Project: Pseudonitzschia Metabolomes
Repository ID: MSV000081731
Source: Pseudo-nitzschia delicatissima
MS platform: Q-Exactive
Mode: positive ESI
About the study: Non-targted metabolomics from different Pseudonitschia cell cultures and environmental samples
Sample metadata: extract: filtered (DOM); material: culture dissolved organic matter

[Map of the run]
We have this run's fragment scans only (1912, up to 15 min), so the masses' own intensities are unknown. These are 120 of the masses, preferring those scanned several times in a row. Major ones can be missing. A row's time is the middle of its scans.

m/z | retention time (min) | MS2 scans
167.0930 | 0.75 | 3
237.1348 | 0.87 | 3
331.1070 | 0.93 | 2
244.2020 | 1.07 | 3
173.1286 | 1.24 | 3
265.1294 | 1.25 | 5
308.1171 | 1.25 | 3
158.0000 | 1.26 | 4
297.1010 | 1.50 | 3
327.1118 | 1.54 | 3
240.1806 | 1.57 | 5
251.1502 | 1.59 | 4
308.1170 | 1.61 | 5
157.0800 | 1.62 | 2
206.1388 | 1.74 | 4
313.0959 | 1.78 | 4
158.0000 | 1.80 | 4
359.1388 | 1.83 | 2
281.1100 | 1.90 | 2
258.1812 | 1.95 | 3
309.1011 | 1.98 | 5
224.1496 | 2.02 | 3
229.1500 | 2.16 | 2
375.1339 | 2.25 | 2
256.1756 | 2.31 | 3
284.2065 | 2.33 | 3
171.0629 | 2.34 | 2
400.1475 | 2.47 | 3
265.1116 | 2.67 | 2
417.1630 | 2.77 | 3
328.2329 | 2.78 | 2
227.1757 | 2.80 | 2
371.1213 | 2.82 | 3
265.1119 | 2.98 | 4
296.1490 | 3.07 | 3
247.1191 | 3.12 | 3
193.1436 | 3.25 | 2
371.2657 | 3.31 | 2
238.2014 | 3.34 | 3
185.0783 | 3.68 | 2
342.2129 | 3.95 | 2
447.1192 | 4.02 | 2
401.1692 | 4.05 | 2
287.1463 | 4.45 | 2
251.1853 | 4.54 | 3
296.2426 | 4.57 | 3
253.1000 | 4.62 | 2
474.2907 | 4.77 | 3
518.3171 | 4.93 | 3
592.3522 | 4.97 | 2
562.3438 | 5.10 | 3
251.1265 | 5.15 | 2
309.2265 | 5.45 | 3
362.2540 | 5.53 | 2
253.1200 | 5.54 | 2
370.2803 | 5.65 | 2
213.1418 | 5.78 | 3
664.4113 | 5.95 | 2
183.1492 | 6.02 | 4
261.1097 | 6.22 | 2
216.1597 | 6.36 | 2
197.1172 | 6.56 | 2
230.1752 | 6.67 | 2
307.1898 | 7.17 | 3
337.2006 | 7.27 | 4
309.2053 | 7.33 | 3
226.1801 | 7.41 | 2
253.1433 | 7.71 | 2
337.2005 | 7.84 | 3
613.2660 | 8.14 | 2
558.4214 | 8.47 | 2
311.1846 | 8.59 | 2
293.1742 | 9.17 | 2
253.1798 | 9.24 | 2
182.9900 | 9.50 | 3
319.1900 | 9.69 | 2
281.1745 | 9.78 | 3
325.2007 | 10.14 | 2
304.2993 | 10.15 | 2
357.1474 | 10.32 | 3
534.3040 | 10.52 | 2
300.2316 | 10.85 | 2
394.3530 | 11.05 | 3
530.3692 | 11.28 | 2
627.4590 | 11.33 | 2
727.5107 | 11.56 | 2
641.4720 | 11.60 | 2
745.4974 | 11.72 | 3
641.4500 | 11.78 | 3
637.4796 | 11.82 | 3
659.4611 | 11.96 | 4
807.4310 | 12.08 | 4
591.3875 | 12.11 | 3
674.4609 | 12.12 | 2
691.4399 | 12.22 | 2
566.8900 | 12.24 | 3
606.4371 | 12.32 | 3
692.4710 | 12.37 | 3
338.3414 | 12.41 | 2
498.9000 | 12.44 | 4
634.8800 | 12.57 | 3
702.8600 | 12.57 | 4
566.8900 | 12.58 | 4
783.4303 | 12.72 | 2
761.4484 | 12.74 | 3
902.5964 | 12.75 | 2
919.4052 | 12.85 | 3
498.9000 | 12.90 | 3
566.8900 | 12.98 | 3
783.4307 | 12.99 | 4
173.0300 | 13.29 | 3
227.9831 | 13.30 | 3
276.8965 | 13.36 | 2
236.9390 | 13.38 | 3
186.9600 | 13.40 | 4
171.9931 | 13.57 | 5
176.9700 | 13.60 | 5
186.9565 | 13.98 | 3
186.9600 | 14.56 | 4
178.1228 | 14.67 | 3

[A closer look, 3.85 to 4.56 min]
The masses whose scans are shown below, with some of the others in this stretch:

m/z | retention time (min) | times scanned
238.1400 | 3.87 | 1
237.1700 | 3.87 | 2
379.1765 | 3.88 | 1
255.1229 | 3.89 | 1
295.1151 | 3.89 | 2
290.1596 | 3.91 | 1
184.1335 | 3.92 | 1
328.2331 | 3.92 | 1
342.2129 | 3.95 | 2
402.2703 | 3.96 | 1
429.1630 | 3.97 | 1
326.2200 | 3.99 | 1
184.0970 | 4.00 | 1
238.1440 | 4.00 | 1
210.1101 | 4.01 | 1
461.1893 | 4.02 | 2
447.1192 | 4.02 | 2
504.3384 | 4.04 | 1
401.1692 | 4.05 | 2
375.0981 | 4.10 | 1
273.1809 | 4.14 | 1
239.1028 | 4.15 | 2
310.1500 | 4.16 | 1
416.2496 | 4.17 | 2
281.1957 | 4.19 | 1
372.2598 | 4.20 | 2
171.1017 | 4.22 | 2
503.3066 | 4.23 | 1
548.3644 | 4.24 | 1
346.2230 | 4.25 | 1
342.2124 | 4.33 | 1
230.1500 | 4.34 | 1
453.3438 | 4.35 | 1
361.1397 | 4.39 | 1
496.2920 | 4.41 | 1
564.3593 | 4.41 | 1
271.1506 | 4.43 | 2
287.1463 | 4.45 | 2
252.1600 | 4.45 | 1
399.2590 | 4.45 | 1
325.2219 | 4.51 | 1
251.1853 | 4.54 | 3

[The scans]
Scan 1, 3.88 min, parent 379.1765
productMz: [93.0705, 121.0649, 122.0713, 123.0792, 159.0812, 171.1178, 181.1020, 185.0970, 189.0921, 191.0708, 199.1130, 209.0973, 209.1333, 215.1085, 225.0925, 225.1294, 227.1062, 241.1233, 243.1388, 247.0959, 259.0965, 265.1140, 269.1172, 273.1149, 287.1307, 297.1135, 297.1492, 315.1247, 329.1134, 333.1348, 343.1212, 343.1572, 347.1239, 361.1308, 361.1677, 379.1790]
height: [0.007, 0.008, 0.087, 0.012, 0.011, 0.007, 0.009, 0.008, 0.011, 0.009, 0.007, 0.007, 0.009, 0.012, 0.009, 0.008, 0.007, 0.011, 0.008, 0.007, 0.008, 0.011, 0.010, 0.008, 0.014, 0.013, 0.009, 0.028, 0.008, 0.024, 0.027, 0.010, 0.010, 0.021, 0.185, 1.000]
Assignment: Neutral losses: C2H6O to 333.1348. Tentative formulas, best first: C21H23N4O3+ 0.76. The first would be C21H22N4O3 as [M+H]+. Assuming C21H23N4O3+: peaks explained: 361.1677 C21H21N4O2+, 333.1348 C19H17N4O2+, 315.1247 C19H15N4O+, 297.1492 C19H21O3+, 297.1135 C19H13N4+, 269.1172 C17H17O3+, 243.1388 C16H19O2+, 241.1233 C16H17O2+, 209.1333 C16H17+, 191.0708 C11H11O3+, 189.0921 C12H13O2+, 185.0970 C13H13O+, 181.1020 C14H13+, 159.0812 C11H11O+, 122.0713 C6H8N3+, 121.0649 C8H9O+. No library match.

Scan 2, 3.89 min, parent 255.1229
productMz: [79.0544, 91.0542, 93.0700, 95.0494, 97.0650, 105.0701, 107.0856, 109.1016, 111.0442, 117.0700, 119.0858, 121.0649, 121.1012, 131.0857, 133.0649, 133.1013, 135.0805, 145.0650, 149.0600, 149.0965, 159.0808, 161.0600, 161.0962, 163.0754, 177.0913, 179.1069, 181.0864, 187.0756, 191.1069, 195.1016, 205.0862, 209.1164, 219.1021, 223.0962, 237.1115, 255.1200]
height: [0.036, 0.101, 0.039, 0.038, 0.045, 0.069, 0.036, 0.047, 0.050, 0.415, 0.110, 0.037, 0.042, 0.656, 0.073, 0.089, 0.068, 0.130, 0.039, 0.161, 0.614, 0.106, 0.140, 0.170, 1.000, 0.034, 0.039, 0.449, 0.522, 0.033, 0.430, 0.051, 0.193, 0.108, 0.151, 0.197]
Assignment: Composition C13H19O5+; not identified further. Estimated probability 1.00.
Peak formulas, by exact mass:
- m/z 255.1200 C13H19O5+ precursor
- m/z 237.1115 C13H17O4+ loss of H2O
- m/z 223.0962 C12H15O4+ loss of CH4O
- m/z 219.1021 C13H15O3+ loss of 2 H2O
- m/z 205.0862 C12H13O3+
- m/z 191.1069 C12H15O2+ loss of CH2O2 + H2O
- m/z 187.0756 C12H11O2+
- m/z 177.0913 C11H13O2+ loss of C2H6O3
- m/z 163.0754 C10H11O2+ loss of C3H8O3
- m/z 161.0962 C11H13O+ loss of C2H6O4
- m/z 161.0600 C10H9O2+
- m/z 159.0808 C11H11O+
- m/z 149.0965 C10H13O+ loss of C3H6O4
- m/z 145.0650 C10H9O+
- m/z 135.0805 C9H11O+ loss of C4H8O4
- m/z 133.1013 C10H13+ loss of C3H6O5
- m/z 133.0649 C9H9O+ loss of C4H10O4
- m/z 131.0857 C10H11+ loss of C3H8O5
- m/z 121.1012 C9H13+ loss of C4H6O5
- m/z 119.0858 C9H11+ loss of C4H8O5
- m/z 117.0700 C9H9+ loss of C4H10O5
- m/z 111.0442 C6H7O2+ loss of C7H12O3
- m/z 109.1016 C8H13+ loss of C5H6O5
- m/z 105.0701 C8H9+ loss of C5H10O5
- m/z 97.0650 C6H9O+ loss of C7H10O4
- m/z 91.0542 C7H7+ loss of C6H12O5

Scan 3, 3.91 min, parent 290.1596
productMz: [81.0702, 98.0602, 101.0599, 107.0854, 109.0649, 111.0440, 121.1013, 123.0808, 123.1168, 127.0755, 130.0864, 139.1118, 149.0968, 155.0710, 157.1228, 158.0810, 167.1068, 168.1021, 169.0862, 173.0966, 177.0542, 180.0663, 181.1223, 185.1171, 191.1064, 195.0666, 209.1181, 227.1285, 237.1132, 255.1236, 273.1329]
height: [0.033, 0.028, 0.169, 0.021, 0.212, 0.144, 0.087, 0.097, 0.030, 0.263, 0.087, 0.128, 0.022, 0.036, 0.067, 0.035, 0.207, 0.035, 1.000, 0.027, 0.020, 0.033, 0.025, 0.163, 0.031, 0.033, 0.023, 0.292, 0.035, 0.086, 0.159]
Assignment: Composition C13H24NO6+; not identified further. Estimated probability 0.99.
Peak formulas, by exact mass:
- m/z 273.1329 C13H21O6+ loss of NH3
- m/z 255.1236 C13H19O5+ loss of H2O + NH3
- m/z 227.1285 C12H19O4+ loss of CH5NO2
- m/z 185.1171 C10H17O3+ loss of C3H7NO3
- m/z 169.0862 C9H13O3+ loss of C4H11NO3
- m/z 167.1068 C10H15O2+ loss of C3H9NO4
- m/z 157.1228 C9H17O2+ loss of C4H7NO4
- m/z 139.1118 C9H15O+ loss of C4H9NO5
- m/z 127.0755 C7H11O2+ loss of C6H13NO4
- m/z 123.0808 C8H11O+ loss of C5H13NO5
- m/z 121.1013 C9H13+ loss of C4H11NO6
- m/z 111.0440 C6H7O2+ loss of C7H17NO4
- m/z 109.0649 C7H9O+ loss of C6H15NO5
- m/z 101.0599 C5H9O2+ loss of C8H15NO4

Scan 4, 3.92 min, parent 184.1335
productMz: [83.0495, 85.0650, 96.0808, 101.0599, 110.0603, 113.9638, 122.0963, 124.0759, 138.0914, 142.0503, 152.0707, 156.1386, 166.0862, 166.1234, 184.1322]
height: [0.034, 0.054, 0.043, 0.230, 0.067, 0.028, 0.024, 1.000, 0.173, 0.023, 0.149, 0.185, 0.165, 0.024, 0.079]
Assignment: Composition C10H18NO2+; not identified further. Estimated probability 0.99.
Peak formulas, by exact mass:
- m/z 184.1322 C10H18NO2+ precursor
- m/z 156.1386 C9H18NO+ loss of CO
- m/z 138.0914 C8H12NO+ loss of C2H6O
- m/z 124.0759 C7H10NO+ loss of C3H8O
- m/z 110.0603 C6H8NO+ loss of C4H10O
- m/z 101.0599 C5H9O2+ loss of C5H9N
- m/z 96.0808 C6H10N+ loss of C4H8O2
- m/z 85.0650 C5H9O+ loss of C5H9NO

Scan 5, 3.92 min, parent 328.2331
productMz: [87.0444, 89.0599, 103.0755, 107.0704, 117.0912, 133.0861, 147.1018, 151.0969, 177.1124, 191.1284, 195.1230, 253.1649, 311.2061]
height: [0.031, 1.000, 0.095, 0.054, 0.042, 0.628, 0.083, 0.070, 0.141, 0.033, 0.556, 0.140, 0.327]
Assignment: Likely formula C14H30O7 ([M+NH4]+, ion C14H34NO7+). Estimated probability 0.99. Class: Organooxygen compounds.
Possible structures for C14H30O7 [M+NH4]+ (probability):
- 0.10 OCCCOCCOCCOCCOCCOCCCO
- 0.05 OCCCOCCCOCCOCCOCCOCCO (in silico)
- 0.04 CC(O)COC(C)COCCOCCOCCOCCO (in silico)
- 0.81 not listed
Peak formulas, by exact mass:
- m/z 311.2061 C14H31O7+ loss of NH3
- m/z 253.1649 C11H25O6+ loss of C3H9NO
- m/z 195.1230 C8H19O5+ loss of C6H15NO2
- m/z 177.1124 C8H17O4+
- m/z 151.0969 C6H15O4+ loss of C8H19NO3
- m/z 147.1018 C7H15O3+
- m/z 133.0861 C6H13O3+
- m/z 117.0912 C6H13O2+
- m/z 107.0704 C4H11O3+
- m/z 103.0755 C5H11O2+
- m/z 89.0599 C4H9O2+

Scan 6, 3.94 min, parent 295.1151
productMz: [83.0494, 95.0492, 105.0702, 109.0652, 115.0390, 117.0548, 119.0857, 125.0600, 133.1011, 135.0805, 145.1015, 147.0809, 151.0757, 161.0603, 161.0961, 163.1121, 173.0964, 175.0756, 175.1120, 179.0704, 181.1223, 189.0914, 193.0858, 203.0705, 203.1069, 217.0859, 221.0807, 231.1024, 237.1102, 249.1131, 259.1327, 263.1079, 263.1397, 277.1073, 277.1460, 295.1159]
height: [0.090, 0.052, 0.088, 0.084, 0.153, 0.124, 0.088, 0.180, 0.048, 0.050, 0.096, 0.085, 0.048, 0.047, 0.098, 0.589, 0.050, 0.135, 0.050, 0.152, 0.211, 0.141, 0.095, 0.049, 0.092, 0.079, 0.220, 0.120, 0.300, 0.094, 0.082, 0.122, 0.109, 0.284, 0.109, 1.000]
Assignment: Composition C13H20NaO6+; not identified further. Another ion of the same compound would help confirm this. Estimated probability 0.94.
Peak formulas, by exact mass:
- m/z 295.1159 C13H20NaO6+ precursor
- m/z 237.1102 C11H18NaO4+ loss of C2H2O2
- m/z 221.0807 C12H13O4+
- m/z 217.0859 C13H13O3+
- m/z 203.1069 C13H15O2+
- m/z 203.0705 C12H11O3+
- m/z 193.0858 C11H13O3+
- m/z 189.0914 C12H13O2+
- m/z 181.1223 C11H17O2+ loss of C2H3NaO4
- m/z 179.0704 C10H11O3+
- m/z 175.1120 C12H15O+
- m/z 175.0756 C11H11O2+
- m/z 173.0964 C12H13O+
- m/z 163.1121 C11H15O+ loss of C2H5NaO5
- m/z 161.0961 C11H13O+
- m/z 161.0603 C10H9O2+
- m/z 151.0757 C9H11O2+ loss of C4H9NaO4
- m/z 147.0809 C10H11O+
- m/z 145.1015 C11H13+
- m/z 135.0805 C9H11O+ loss of C4H9NaO5
- m/z 133.1011 C10H13+ loss of C3H7NaO6
- m/z 125.0600 C7H9O2+ loss of C6H11NaO4
- m/z 119.0857 C9H11+ loss of C4H9NaO6
- m/z 117.0548 C5H9O3+ loss of C8H11NaO3
- m/z 115.0390 C5H7O3+ loss of C8H13NaO3
- m/z 109.0652 C7H9O+ loss of C6H11NaO5
- m/z 105.0702 C8H9+ loss of C5H11NaO6
- m/z 95.0492 C6H7O+
- m/z 83.0494 C5H7O+

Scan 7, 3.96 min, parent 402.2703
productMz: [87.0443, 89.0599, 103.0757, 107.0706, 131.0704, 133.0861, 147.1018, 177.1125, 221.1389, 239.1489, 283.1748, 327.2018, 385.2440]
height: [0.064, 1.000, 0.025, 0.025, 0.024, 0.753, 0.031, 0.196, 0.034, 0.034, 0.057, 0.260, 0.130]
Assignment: Likely formula C17H36O9 ([M+NH4]+, ion C17H40NO9+). Estimated probability 0.97. Class: Organooxygen compounds.
Possible structures for C17H36O9 [M+NH4]+ (probability):
- 0.23 COCCOCCOCCOCCOCCOCCOCCOCCO
- 0.06 OCCOCCOCCOCCCOCCOCCOCCOCCO (in silico)
- 0.03 OCCOCCOCCCOCCOCCOCCOCCOCCO (in silico)
- 0.68 not listed
Peak formulas, by exact mass:
- m/z 385.2440 C17H37O9+ loss of NH3
- m/z 327.2018 C14H31O8+ loss of C3H9NO
- m/z 283.1748 C12H27O7+ loss of C5H13NO2
- m/z 177.1125 C8H17O4+
- m/z 133.0861 C6H13O3+
- m/z 89.0599 C4H9O2+
- m/z 87.0443 C4H7O2+

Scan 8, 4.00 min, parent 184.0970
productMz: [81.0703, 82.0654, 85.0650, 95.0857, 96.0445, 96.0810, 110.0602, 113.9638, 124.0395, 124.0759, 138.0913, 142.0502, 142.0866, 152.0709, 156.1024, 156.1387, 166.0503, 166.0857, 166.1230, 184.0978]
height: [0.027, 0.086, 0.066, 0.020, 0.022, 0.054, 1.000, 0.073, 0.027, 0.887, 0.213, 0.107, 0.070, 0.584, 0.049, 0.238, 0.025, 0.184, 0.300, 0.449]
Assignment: Likely formula C9H13NO3 ([M+H]+, ion C9H14NO3+). Estimated probability 0.78.
Peak formulas, by exact mass:
- m/z 184.0978 C9H14NO3+ precursor
- m/z 166.0857 C9H12NO2+ loss of H2O
- m/z 156.1024 C8H14NO2+ loss of CO
- m/z 152.0709 C8H10NO2+ loss of CH4O
- m/z 142.0866 C7H12NO2+ loss of C2H2O
- m/z 142.0502 C6H8NO3+ loss of C3H6
- m/z 138.0913 C8H12NO+ loss of CH2O2
- m/z 124.0759 C7H10NO+ loss of C2H4O2
- m/z 110.0602 C6H8NO+ loss of C3H6O2
- m/z 96.0810 C6H10N+ loss of C3H4O3
- m/z 85.0650 C5H9O+ loss of C4H5NO2
- m/z 82.0654 C5H8N+ loss of C4H6O3

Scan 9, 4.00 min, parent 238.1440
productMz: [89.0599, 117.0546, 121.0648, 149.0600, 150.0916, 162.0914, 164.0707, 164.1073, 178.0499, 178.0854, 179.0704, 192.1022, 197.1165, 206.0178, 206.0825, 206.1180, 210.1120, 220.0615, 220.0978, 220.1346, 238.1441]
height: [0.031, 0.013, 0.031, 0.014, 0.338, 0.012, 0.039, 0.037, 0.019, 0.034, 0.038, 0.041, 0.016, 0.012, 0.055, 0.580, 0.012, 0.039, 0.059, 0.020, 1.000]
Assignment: Composition C13H20NO3+; not identified further. Estimated probability 0.99.
Peak formulas, by exact mass:
- m/z 238.1441 C13H20NO3+ precursor
- m/z 206.1180 C12H16NO2+ loss of CH4O
- m/z 192.1022 C11H14NO2+ loss of C2H6O
- m/z 179.0704 C10H11O3+ loss of C3H9N
- m/z 164.1073 C10H14NO+ loss of C3H6O2
- m/z 164.0707 C9H10NO2+ loss of C4H10O
- m/z 150.0916 C9H12NO+ loss of C4H8O2
- m/z 121.0648 C8H9O+ loss of C5H11NO2

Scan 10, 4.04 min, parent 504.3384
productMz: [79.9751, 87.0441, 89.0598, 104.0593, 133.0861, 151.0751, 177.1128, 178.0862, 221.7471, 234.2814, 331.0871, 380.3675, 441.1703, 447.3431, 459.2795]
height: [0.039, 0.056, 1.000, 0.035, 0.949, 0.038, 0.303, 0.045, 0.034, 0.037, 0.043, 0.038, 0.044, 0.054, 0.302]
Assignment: Likely formula C22H46O11 ([M+NH4]+, ion C22H50NO11+). Estimated probability 0.92. Class: Organooxygen compounds.
Possible structures for C22H46O11 [M+NH4]+ (probability):
- 0.55 CCOCCOCCOCCOCCOCCOCCOCCOCCOCCOCCO
- 0.03 OCCOCCOCCOCCOCCCCOCCOCCOCCOCCOCCO
- 0.42 not listed
Peak formulas, by exact mass:
- m/z 459.2795 C20H43O11+ loss of C2H7N
- m/z 178.0862 C10H12NO2+
- m/z 177.1128 C8H17O4+
- m/z 133.0861 C6H13O3+
- m/z 89.0598 C4H9O2+
- m/z 87.0441 C4H7O2+

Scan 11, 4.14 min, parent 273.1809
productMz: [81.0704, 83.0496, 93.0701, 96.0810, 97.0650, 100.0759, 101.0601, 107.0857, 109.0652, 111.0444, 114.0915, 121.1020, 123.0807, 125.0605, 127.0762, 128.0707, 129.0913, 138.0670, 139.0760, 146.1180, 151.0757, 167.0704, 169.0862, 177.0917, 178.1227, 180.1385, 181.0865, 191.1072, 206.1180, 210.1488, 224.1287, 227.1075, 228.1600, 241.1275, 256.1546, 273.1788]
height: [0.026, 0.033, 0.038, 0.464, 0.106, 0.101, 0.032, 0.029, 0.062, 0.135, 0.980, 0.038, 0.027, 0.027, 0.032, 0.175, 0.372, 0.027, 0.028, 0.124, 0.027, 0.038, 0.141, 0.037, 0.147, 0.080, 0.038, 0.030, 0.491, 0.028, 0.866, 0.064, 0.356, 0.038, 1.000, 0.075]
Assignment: Likely formula C13H24N2O4 ([M+H]+, ion C13H25N2O4+). Estimated probability 0.95. Class: Fatty Acyls.
Possible structures for C13H24N2O4 [M+H]+ (probability):
- 0.19 COC(=O)CCCCCNC(=O)CCCCC(N)=O (in silico)
- 0.81 not listed
Peak formulas, by exact mass:
- m/z 273.1788 C13H25N2O4+ precursor
- m/z 256.1546 C13H22NO4+ loss of NH3
- m/z 228.1600 C12H22NO3+ loss of CH3NO
- m/z 224.1287 C12H18NO3+
- m/z 206.1180 C12H16NO2+
- m/z 180.1385 C11H18NO+ loss of C2H7NO3
- m/z 178.1227 C11H16NO+
- m/z 169.0862 C9H13O3+ loss of C4H12N2O
- m/z 146.1180 C7H16NO2+ loss of C6H9NO2
- m/z 129.0913 C7H13O2+ loss of C6H12N2O2
- m/z 128.0707 C6H10NO2+ loss of C7H15NO2
- m/z 114.0915 C6H12NO+ loss of C7H13NO3
- m/z 111.0444 C6H7O2+ loss of C7H18N2O2
- m/z 109.0652 C7H9O+ loss of C6H16N2O3
- m/z 100.0759 C5H10NO+ loss of C8H15NO3
- m/z 97.0650 C6H9O+ loss of C7H16N2O3
- m/z 96.0810 C6H10N+ loss of C7H15NO4

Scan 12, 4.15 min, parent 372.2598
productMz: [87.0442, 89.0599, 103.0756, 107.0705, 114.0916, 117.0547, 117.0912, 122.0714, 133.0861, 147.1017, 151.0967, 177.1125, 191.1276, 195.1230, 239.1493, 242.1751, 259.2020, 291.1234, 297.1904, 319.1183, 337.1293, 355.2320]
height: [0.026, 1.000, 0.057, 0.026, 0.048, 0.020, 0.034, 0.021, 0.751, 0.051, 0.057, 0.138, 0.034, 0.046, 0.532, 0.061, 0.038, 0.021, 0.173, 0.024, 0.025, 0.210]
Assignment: Likely formula C16H34O8 ([M+NH4]+, ion C16H38NO8+). Estimated probability 0.99. Class: Organooxygen compounds.
Possible structures for C16H34O8 [M+NH4]+ (probability):
- 0.10 CC(CO)OCC(C)OCCOCCOCCOCCOCCO (in silico)
- 0.06 CC(O)COC(C)COCCOCCOCCOCCOCCO (in silico)
- 0.84 not listed
Peak formulas, by exact mass:
- m/z 355.2320 C16H35O8+ loss of NH3
- m/z 297.1904 C13H29O7+ loss of C3H9NO
- m/z 242.1751 C13H24NO3+
- m/z 239.1493 C10H23O6+ loss of C6H15NO2
- m/z 195.1230 C8H19O5+ loss of C8H19NO3
- m/z 177.1125 C8H17O4+
- m/z 151.0967 C6H15O4+
- m/z 147.1017 C7H15O3+
- m/z 133.0861 C6H13O3+
- m/z 103.0756 C5H11O2+
- m/z 89.0599 C4H9O2+

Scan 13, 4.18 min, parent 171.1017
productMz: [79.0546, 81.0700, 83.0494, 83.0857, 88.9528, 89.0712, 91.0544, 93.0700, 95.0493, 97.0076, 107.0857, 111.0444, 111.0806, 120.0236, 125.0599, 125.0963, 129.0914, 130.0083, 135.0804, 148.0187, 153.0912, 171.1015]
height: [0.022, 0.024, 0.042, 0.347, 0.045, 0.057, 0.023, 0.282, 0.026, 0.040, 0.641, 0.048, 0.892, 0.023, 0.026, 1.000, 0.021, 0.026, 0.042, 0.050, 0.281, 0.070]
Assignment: Likely formula C9H14O3 ([M+H]+, ion C9H15O3+). Estimated probability 0.87.
Peak formulas, by exact mass:
- m/z 171.1015 C9H15O3+ precursor
- m/z 153.0912 C9H13O2+ loss of H2O
- m/z 135.0804 C9H11O+ loss of 2 H2O
- m/z 125.0963 C8H13O+ loss of CH2O2
- m/z 111.0806 C7H11O+ loss of C2H4O2
- m/z 111.0444 C6H7O2+ loss of C3H8O
- m/z 107.0857 C8H11+ loss of CH2O2 + H2O
- m/z 93.0700 C7H9+ loss of C2H6O3
- m/z 83.0857 C6H11+ loss of C3H4O3
- m/z 83.0494 C5H7O+ loss of C4H8O2

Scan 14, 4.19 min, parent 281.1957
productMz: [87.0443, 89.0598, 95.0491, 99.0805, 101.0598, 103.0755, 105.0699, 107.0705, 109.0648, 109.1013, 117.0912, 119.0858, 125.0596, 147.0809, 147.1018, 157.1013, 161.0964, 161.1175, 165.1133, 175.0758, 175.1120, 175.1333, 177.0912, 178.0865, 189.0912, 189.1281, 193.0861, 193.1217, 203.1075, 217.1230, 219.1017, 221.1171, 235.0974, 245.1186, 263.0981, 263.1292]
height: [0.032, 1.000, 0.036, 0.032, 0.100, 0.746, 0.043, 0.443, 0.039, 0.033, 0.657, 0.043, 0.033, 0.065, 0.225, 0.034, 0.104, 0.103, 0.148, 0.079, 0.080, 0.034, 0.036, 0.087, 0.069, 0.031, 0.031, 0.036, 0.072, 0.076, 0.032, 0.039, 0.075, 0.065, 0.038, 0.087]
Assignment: Likely formula C13H28O6 ([M+H]+, ion C13H29O6+). Estimated probability 0.97. Class: Organooxygen compounds.
Peak formulas, by exact mass:
- m/z 165.1133 C7H17O4+ loss of C6H12O2
- m/z 161.1175 C8H17O3+ loss of C5H12O3
- m/z 147.1018 C7H15O3+ loss of C6H14O3
- m/z 147.0809 C10H11O+
- m/z 119.0858 C9H11+
- m/z 117.0912 C6H13O2+ loss of C7H16O4
- m/z 107.0705 C4H11O3+ loss of C9H18O3
- m/z 105.0699 C8H9+
- m/z 103.0755 C5H11O2+ loss of C8H18O4
- m/z 101.0598 C5H9O2+
- m/z 89.0598 C4H9O2+ loss of C9H20O4

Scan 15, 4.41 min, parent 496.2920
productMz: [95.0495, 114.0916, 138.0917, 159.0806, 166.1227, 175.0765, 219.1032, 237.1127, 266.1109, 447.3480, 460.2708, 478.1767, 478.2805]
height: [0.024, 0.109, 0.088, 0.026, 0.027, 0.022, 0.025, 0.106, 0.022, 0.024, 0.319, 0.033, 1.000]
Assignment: Neutral losses: H2O to 478.2805, 2 H2O to 460.2708. Low-mass fragments fit 138.0917 C8H12NO+, 114.0916 C6H12NO+. Formula: undetermined. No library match.

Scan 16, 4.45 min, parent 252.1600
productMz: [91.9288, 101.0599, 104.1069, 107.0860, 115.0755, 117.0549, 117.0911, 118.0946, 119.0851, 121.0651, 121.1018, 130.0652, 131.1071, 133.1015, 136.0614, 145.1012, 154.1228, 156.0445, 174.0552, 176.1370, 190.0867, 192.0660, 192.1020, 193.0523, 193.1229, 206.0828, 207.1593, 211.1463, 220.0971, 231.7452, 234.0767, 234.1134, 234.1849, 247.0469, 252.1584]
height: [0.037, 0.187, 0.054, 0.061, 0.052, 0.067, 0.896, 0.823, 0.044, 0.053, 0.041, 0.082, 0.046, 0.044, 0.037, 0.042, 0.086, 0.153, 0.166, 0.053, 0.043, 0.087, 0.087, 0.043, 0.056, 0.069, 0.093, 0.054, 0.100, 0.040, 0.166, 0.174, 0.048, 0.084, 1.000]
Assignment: Low-mass fragments fit 154.1228 C9H16NO+, 131.1071 C7H15O2+, 121.0651 C8H9O+, 117.0911 C6H13O2+, 117.0549 C5H9O3+, 115.0755 C6H11O2+, 107.0860 C8H11+, 104.1069 C5H14NO+, 101.0599 C5H9O2+. Formula: undetermined. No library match.

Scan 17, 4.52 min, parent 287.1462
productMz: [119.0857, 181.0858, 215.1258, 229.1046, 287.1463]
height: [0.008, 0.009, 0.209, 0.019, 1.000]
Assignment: Likely formula C12H24O6 ([M+Na]+, ion C12H24NaO6+). Estimated probability 0.84.
Peak formulas, by exact mass:
- m/z 287.1463 C12H24NaO6+ precursor
- m/z 229.1046 C9H18NaO5+ loss of C3H6O
- m/z 215.1258 C9H20NaO4+ loss of C3H4O2
- m/z 181.0858 C10H13O3+

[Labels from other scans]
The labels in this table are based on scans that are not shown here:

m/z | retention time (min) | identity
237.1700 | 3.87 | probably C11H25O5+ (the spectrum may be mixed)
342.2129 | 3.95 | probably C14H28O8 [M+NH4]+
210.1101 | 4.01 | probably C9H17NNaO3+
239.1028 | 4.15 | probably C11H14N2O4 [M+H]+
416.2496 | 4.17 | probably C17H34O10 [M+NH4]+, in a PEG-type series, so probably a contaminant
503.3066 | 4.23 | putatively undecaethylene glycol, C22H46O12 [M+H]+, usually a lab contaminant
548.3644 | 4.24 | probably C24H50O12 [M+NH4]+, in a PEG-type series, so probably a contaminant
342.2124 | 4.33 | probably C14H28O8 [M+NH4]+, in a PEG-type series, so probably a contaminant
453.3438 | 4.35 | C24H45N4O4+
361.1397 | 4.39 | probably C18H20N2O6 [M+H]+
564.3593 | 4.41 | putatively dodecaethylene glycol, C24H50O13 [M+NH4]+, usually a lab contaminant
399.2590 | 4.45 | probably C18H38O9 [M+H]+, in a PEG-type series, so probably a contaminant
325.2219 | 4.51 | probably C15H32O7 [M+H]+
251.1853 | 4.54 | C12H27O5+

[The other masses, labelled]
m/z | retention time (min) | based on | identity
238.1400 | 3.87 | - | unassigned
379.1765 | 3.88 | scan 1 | unassigned
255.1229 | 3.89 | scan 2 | C13H19O5+
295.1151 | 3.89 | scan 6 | probably C13H20NaO6+
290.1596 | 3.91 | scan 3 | C13H24NO6+
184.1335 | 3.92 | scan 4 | C10H18NO2+
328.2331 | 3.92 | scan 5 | probably C14H30O7 [M+NH4]+, in a PEG-type series, so probably a contaminant
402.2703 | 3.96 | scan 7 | probably C17H36O9 [M+NH4]+, in a PEG-type series, so probably a contaminant
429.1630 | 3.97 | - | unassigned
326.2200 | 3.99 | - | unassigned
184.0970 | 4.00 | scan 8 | probably C9H13NO3 [M+H]+
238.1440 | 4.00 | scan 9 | C13H20NO3+
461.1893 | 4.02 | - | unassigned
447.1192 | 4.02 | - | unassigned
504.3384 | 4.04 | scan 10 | probably C22H46O11 [M+NH4]+, in a PEG-type series, so probably a contaminant
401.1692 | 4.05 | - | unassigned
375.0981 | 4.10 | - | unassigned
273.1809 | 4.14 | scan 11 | probably C13H24N2O4 [M+H]+
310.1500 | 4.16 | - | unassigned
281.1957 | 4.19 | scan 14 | probably C13H28O6 [M+H]+
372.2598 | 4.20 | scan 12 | probably C16H34O8 [M+NH4]+, in a PEG-type series, so probably a contaminant
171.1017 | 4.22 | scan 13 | probably C9H14O3 [M+H]+
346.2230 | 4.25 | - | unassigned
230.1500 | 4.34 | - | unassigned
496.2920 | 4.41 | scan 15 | unassigned
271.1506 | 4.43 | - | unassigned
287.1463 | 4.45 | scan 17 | probably C12H24O6 [M+Na]+
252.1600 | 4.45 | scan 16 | unassigned